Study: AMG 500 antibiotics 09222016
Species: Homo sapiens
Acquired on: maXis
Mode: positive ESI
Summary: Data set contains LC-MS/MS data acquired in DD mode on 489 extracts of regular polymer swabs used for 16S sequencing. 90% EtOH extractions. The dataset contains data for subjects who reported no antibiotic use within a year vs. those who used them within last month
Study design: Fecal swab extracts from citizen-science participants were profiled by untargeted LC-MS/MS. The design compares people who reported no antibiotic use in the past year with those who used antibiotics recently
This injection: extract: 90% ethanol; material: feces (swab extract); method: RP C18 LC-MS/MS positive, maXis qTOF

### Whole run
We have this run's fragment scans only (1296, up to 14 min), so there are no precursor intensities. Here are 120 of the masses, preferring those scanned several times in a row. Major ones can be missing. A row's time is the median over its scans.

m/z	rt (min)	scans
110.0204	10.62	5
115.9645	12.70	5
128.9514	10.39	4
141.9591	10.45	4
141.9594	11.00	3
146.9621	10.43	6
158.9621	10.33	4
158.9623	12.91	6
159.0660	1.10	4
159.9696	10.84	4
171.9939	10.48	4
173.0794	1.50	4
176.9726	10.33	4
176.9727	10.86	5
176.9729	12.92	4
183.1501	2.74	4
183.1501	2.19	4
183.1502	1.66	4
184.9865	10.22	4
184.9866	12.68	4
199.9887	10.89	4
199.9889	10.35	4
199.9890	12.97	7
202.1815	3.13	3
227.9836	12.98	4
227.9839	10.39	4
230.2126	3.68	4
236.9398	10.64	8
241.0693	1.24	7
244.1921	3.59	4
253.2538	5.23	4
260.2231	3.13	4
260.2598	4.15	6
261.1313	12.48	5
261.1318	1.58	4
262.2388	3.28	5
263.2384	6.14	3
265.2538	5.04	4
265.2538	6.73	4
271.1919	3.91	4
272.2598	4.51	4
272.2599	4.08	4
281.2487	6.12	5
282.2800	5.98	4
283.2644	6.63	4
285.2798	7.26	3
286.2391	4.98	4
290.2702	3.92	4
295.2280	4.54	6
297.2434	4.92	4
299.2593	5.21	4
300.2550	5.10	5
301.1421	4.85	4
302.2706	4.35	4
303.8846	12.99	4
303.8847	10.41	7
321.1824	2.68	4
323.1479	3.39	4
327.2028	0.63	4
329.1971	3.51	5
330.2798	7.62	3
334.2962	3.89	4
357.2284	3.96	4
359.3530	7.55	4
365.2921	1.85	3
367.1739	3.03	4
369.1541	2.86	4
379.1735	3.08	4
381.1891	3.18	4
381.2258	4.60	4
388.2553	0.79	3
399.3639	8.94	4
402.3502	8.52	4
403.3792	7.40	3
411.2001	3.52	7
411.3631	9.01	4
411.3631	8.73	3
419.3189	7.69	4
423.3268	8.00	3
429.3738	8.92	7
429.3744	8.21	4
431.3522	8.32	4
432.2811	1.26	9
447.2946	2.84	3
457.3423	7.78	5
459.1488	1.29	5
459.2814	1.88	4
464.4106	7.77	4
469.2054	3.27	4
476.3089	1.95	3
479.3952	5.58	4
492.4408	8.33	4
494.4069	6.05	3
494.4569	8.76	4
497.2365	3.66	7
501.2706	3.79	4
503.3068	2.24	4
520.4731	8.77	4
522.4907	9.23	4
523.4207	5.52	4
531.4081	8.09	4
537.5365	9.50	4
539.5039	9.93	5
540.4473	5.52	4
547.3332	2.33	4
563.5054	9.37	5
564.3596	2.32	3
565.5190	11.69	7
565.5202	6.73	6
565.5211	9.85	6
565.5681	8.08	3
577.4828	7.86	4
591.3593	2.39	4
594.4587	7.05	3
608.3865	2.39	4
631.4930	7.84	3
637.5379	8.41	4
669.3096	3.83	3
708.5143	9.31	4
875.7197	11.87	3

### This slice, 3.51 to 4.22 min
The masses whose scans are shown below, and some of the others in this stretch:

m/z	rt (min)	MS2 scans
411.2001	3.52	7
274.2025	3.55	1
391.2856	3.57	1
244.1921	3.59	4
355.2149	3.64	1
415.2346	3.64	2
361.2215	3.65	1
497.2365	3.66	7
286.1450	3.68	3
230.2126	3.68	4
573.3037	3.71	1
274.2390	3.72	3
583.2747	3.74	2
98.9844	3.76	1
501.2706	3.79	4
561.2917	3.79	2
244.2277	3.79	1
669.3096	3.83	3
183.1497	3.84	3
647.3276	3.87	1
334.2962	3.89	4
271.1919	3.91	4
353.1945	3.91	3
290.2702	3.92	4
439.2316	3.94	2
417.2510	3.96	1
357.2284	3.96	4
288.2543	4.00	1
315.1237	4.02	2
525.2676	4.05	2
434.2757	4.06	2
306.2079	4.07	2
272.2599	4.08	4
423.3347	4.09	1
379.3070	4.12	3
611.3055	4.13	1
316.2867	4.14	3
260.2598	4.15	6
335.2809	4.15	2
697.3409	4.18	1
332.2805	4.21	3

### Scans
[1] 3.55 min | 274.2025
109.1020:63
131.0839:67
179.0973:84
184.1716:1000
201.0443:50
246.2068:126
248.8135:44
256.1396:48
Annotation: Neutral losses: CO to 246.2068. Small ions: 109.1020 C8H13+. No confident formula. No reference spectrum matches.

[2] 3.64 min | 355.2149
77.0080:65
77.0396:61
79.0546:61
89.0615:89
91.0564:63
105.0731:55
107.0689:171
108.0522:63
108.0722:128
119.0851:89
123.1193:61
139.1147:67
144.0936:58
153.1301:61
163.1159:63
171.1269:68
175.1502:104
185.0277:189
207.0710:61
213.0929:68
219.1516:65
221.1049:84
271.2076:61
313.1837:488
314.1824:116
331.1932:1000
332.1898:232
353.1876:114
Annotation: Neutral losses: C6H12O6 to 175.1502. Small ions: 119.0851 C9H11+, 79.0546 C6H7+, 77.0396 C6H5+. No confident formula. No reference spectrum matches.

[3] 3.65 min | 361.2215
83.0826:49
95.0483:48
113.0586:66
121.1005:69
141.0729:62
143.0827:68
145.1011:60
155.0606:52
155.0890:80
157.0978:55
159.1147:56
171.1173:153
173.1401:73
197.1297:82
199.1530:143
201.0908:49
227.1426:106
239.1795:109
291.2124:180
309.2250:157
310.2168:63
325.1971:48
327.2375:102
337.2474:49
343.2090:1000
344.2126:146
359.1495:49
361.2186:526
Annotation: Small ions: 171.1173 C13H15+, 145.1011 C11H13+. No confident formula. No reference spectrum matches.

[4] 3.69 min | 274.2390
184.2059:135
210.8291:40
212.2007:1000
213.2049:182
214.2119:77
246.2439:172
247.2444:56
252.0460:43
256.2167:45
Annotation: Likely formula C15H31NO3 ([M+H]+, ion C15H32NO3+). This scan alone may not settle the call.
Assigned peaks:
- 184.2059 C12H26N+ (C3H6O3 lost)
- 212.2007 C13H26NO+ (C2H6O2 lost)
- 246.2439 C14H32NO2+ (CO lost)

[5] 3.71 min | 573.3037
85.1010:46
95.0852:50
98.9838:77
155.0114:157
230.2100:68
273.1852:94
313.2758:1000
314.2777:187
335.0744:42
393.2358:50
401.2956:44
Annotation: Likely the lipid LPI 16:0 (C25H49O12P, [M+H]+).
Assigned peaks:
- 85.1010 C6H13+
- 95.0852 C7H11+
- 98.9838 H4O4P+
- 155.0114 C3H8O5P+
- 273.1852 C18H25O2+
- 313.2758 C19H37O3+
- 335.0744 C9H20O11P+

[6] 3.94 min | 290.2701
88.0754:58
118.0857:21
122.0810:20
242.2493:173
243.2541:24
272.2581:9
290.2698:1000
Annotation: Ion formula probably C16H36NO3+.
Ranked candidates for C16H36NO3 [M]+:
- dodecyl-hydroxy-bis(2-hydroxyethyl)azanium, CCCCCCCCCCCC[N+](O)(CCO)CCO (43%)
- something else (57%)
Assigned peaks:
- 88.0754 C4H10NO+
- 118.0857 C5H12NO2+
- 122.0810 C4H12NO3+
- 242.2493 C15H32NO+ (CH4O2 lost)
- 272.2581 C16H34NO2+ (H2O lost)
- 290.2698 precursor

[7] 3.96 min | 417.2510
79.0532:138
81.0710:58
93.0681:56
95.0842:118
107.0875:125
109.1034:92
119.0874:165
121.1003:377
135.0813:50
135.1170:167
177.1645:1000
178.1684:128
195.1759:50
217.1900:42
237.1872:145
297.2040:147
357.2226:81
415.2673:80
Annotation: Ion formula probably C21H37O8+. This scan alone may not settle the call.

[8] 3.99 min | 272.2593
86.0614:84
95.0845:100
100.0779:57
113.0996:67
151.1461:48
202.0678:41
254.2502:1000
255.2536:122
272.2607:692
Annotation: Ion formula probably C16H34NO2+. This scan alone may not settle the call.

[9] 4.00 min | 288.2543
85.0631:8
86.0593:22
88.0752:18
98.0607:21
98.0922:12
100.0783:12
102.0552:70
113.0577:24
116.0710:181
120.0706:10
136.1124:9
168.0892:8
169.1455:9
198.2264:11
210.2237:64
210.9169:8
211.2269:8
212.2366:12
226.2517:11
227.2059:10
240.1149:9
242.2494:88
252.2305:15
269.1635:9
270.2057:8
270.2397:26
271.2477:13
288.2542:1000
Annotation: Likely formula C16H33NO3 ([M+H]+, ion C16H34NO3+). Likely class: Carboxylic acids and derivatives.
Assigned peaks:
- 86.0593 C4H8NO+
- 88.0752 C4H10NO+
- 98.0607 C5H8NO+
- 102.0552 C4H8NO2+
- 116.0710 C5H10NO2+
- 136.1124 C9H14N+
- 212.2366 C14H30N+ (C2H4O3 lost)
- 242.2494 C15H32NO+ (CH2O2 lost)
- 288.2542 precursor

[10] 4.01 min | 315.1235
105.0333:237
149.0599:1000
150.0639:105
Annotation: [M+H]+ of C18H18O5, probably Diethylene glycol dibenzoate, O=C(OCCOCCOC(=O)c1ccccc1)c1ccccc1.
Ranked candidates for C18H18O5 [M+H]+:
- Diethylene glycol dibenzoate, O=C(OCCOCCOC(=O)c1ccccc1)c1ccccc1 (84%)
- something else (16%)
Assigned peaks:
- 105.0333 C7H5O+ benzoyl
- 149.0599 C9H9O2+ (*CCOC(=O)c1ccccc1)

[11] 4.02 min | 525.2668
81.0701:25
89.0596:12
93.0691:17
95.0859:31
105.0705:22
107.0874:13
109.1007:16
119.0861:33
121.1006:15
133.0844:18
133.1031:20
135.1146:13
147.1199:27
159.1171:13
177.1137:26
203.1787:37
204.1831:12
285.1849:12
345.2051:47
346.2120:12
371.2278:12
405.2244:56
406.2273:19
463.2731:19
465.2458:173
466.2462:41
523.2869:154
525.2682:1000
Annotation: Neutral losses: C2H4O2 to 465.2458, C6H12O6 to 345.2051. Small ions: 159.1171 C12H15+, 119.0861 C9H11+, 109.1007 C8H13+, 105.0705 C8H9+, 95.0859 C7H11+, 89.0596 C4H9O2+, 81.0701 C6H9+. No confident formula. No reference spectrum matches.

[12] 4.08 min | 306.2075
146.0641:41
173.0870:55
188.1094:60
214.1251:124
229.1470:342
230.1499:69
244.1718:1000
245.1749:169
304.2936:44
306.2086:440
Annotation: Ion formula probably C18H28NO3+. This scan alone may not settle the call.

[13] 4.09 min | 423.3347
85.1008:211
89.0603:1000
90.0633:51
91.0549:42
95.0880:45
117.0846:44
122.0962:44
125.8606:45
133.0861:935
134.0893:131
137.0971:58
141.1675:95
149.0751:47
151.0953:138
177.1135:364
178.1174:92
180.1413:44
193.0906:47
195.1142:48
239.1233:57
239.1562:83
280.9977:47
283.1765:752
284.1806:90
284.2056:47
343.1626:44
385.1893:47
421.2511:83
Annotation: Tentatively CCCCCCCCCCOCCOCCOCCOCCOCCOCCO or a related isomer (C22H46O7, [M+H]+). Likely class: Organooxygen compounds.
Assigned peaks:
- 85.1008 C6H13+
- 89.0603 C4H9O2+
- 91.0549 C7H7+
- 133.0861 C6H13O3+
- 137.0971 C9H13O+
- 177.1135 C8H17O4+
- 283.1765 C12H27O7+

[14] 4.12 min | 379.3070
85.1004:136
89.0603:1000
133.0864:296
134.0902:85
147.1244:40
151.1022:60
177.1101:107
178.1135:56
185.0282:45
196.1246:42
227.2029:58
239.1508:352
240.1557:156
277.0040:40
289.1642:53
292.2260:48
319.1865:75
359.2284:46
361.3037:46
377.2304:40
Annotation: Likely formula C20H42O6 ([M+H]+, ion C20H43O6+). Likely class: Organooxygen compounds. This scan alone may not settle the call.
Ranked candidates for C20H42O6 [M+H]+:
- 2-[2-[2-[2-(2-decoxyethoxy)ethoxy]ethoxy]ethoxy]ethanol, CCCCCCCCCCOCCOCCOCCOCCOCCO (31%)
- CC(C)CCCCCCCOCCOCCOCCOCCOCCO (4%)
- CCCCCCC(C)CCOCCOCCOCCOCCOCCO (3%)
- something else (62%)
Assigned peaks:
- 85.1004 C6H13+
- 89.0603 C4H9O2+
- 133.0864 C6H13O3+
- 239.1508 C10H23O6+

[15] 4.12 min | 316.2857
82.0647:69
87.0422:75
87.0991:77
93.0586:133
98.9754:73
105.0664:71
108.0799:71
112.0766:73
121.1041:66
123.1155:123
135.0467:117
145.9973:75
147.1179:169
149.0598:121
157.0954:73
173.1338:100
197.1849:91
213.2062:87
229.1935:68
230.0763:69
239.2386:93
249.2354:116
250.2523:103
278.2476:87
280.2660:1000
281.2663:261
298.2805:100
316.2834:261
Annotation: Ion formula probably C18H38NO3+.

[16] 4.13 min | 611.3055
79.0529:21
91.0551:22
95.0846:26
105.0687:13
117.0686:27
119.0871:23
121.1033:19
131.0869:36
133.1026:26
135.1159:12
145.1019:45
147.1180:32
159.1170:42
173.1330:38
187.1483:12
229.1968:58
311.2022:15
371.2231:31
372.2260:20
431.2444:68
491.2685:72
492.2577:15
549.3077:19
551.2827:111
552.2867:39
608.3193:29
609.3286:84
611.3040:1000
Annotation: Neutral losses: C2H4O2 to 551.2827, C6H12O6 to 431.2444. Small ions: 173.1330 C13H17+, 159.1170 C12H15+, 147.1180 C11H15+, 145.1019 C11H13+, 91.0551 C7H7+. Possible markers: 91.0551 (benzyl or tropylium). No confident formula. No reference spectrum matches.

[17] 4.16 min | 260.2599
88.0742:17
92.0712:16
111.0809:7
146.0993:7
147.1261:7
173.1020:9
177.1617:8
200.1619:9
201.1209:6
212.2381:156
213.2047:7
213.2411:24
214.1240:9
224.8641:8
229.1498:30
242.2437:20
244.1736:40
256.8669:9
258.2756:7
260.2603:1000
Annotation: Ion formula probably C15H34NO2+. This scan alone may not settle the call.
Assigned peaks:
- 92.0712 C3H10NO2+
- 111.0809 C7H11O+
- 212.2381 C14H30N+ (CH4O2 lost)
- 260.2603 precursor

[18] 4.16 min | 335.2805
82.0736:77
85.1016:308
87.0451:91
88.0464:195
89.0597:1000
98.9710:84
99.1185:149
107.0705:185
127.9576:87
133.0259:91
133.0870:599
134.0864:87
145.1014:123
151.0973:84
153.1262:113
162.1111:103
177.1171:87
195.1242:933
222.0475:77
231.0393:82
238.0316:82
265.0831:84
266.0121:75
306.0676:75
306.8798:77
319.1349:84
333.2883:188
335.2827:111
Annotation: Tentatively 2-[2-[2-(2-decoxyethoxy)ethoxy]ethoxy]ethanol, CCCCCCCCCCOCCOCCOCCOCCO or a related isomer (C18H38O5, [M+H]+). Likely class: Organooxygen compounds.
Assigned peaks:
- 85.1016 C6H13+
- 87.0451 C4H7O2+
- 107.0705 C4H11O3+
- 145.1014 C11H13+
- 151.0973 C6H15O4+
- 195.1242 C8H19O5+
- 335.2827 precursor

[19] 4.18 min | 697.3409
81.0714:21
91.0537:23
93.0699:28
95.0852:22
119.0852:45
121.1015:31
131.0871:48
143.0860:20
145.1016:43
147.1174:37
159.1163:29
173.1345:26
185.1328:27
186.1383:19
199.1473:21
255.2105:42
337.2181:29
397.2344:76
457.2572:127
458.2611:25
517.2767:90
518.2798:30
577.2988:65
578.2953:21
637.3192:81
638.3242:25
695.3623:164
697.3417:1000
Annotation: Neutral losses: C2H4O2 to 637.3192, C6H12O6 to 517.2767. Small ions: 147.1174 C11H15+, 145.1016 C11H13+, 143.0860 C11H11+, 121.1015 C9H13+, 119.0852 C9H11+, 95.0852 C7H11+, 93.0699 C7H9+, 91.0537 C7H7+. No confident formula. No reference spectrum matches.

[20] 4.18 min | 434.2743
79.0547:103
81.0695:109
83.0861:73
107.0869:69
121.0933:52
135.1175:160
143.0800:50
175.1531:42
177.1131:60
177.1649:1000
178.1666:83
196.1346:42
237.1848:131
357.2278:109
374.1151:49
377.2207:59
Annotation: Likely formula C21H36O8 ([M+NH4]+, ion C21H40NO8+).
Assigned peaks:
- 79.0547 C6H7+
- 81.0695 C6H9+
- 83.0861 C6H11+
- 135.1175 C10H15+
- 177.1131 C8H17O4+
- 177.1649 C13H21+
- 196.1346 C11H18NO2+
- 237.1848 C15H25O2+
- 357.2278 C19H33O6+ (C2H7NO2 lost)

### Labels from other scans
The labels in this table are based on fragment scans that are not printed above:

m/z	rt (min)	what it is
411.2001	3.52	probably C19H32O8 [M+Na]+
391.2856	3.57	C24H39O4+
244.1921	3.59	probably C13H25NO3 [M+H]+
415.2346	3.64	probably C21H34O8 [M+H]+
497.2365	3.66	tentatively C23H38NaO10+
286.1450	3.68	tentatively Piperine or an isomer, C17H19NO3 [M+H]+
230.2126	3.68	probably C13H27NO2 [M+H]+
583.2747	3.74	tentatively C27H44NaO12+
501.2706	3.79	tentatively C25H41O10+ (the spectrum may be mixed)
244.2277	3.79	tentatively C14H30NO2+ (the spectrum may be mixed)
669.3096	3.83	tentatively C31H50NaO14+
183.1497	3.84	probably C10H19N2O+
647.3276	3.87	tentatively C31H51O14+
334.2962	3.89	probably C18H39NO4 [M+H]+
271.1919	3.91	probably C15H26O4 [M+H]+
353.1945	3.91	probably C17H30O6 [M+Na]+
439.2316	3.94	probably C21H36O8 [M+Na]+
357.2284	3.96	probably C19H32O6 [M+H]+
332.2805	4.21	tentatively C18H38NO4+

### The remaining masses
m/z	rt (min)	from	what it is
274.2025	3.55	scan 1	unknown
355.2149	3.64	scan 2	unknown
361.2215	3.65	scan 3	unknown
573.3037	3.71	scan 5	likely LPI 16:0, C25H49O12P [M+H]+
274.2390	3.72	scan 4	probably C15H31NO3 [M+H]+
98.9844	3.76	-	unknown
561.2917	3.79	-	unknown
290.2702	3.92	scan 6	tentatively C16H36NO3+
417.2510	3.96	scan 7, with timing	probably [M+H]+ of the molecule that gives 439.2316 (C21H36O8)
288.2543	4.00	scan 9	probably C16H33NO3 [M+H]+
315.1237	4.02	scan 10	likely Diethylene glycol dibenzoate, C18H18O5 [M+H]+, usually a lab contaminant
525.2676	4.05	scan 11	unknown
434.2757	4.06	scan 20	probably C21H36O8 [M+NH4]+
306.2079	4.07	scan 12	tentatively C18H28NO3+
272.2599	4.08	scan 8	tentatively C16H34NO2+
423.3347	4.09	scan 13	tentatively CCCCCCCCCCOCCOCCOCCOCCOCCOCCO or an isomer, C22H46O7 [M+H]+, usually a lab contaminant
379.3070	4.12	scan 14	probably C20H42O6 [M+H]+
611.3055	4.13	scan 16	unknown
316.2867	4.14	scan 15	tentatively C18H38NO3+
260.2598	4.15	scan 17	tentatively C15H34NO2+
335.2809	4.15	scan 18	tentatively 2-[2-[2-(2-decoxyethoxy)ethoxy]ethoxy]ethanol or an isomer, C18H38O5 [M+H]+, usually a lab contaminant
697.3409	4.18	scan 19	unknown

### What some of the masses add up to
- At 3.94 min, 2 masses probably come from one molecule, C21H36O8: 439.2316 [M+Na]+ and 417.2510 [M+H]+.